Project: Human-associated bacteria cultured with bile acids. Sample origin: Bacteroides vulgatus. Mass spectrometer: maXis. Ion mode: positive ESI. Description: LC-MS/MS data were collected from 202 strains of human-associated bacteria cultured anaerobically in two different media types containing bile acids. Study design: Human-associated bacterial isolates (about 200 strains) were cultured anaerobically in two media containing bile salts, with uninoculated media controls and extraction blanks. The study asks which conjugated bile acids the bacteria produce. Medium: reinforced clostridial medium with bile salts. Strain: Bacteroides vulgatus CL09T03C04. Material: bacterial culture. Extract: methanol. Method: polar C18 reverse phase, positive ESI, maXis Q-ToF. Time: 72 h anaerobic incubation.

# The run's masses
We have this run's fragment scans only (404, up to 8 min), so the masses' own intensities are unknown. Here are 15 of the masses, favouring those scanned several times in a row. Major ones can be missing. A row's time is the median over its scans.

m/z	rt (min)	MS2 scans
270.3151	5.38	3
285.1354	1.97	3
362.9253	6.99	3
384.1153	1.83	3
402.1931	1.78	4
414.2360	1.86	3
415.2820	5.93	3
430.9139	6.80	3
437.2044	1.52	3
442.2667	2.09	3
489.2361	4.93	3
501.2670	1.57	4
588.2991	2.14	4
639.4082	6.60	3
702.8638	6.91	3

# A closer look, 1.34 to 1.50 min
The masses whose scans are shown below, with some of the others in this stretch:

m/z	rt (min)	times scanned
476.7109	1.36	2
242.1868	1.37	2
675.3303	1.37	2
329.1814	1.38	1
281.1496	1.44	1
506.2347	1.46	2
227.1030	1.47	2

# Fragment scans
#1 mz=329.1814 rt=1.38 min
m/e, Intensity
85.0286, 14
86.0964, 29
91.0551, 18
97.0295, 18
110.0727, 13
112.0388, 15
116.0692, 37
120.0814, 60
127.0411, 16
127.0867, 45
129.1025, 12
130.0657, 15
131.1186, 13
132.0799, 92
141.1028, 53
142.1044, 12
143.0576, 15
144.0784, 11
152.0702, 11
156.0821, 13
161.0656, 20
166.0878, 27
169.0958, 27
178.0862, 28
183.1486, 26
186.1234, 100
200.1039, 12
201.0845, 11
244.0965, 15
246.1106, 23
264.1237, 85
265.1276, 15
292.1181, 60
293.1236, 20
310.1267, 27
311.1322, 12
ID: Assigned ions: 186.1234 C8H16N3O2+, 141.1028 C7H13N2O+, 127.0867 C6H11N2O+, 120.0814 C8H10N+. C14H25N4O5+; most likely C14H24N4O5 as [M+H]+. No structure assigned.
Structure candidates for C14H24N4O5 [M+H]+, most likely first: Asn-Val-Pro, CC(C)C(NC(=O)C(N)CC(N)=O)C(=O)N1CCCC1C(=O)O 0.46 | not listed 0.54

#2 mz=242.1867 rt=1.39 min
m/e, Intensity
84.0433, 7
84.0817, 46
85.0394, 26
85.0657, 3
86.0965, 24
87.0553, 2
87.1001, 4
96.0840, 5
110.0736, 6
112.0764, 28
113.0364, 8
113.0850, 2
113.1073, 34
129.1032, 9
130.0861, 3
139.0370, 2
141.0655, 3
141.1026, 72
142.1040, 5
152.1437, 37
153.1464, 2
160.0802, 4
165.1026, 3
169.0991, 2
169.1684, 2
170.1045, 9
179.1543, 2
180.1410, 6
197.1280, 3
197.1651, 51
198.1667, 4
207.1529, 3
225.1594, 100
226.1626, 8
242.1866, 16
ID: C12H24N3O2+; most likely C12H23N3O2 as [M+H]+. No structure assigned.
Structure candidates for C12H23N3O2 [M+H]+, most likely first: 3-(4-aminobutyl)-6-(2-methylpropyl)piperazine-2,5-dione, CC(C)CC1NC(=O)C(CCCCN)NC1=O 0.40 | 3-(4-aminobutyl)-6-[(2S)-butan-2-yl]piperazine-2,5-dione, CCC(C)C1NC(=O)C(CCCCN)NC1=O (in silico) 0.10 | not listed 0.50

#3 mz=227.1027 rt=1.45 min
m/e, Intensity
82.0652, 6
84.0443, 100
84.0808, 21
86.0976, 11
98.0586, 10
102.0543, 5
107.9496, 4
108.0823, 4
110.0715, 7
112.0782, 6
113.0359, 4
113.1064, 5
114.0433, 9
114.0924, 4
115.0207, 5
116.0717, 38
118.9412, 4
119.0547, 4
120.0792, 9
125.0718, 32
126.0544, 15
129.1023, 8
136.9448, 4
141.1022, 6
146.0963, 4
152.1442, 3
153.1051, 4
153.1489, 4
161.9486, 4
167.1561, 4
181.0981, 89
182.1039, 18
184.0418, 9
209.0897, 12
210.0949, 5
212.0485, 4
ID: Assigned ions: 181.0981 C9H13N2O2+, 84.0443 C4H6NO+. Composition C10H15N2O4+; not identified further.

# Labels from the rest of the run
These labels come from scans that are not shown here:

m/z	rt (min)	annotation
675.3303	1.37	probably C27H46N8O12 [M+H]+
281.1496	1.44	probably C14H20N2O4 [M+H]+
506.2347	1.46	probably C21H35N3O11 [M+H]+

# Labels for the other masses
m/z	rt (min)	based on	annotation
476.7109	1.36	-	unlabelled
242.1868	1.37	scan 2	probably C12H23N3O2 [M+H]+
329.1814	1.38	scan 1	probably C14H24N4O5 [M+H]+
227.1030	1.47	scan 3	C10H15N2O4+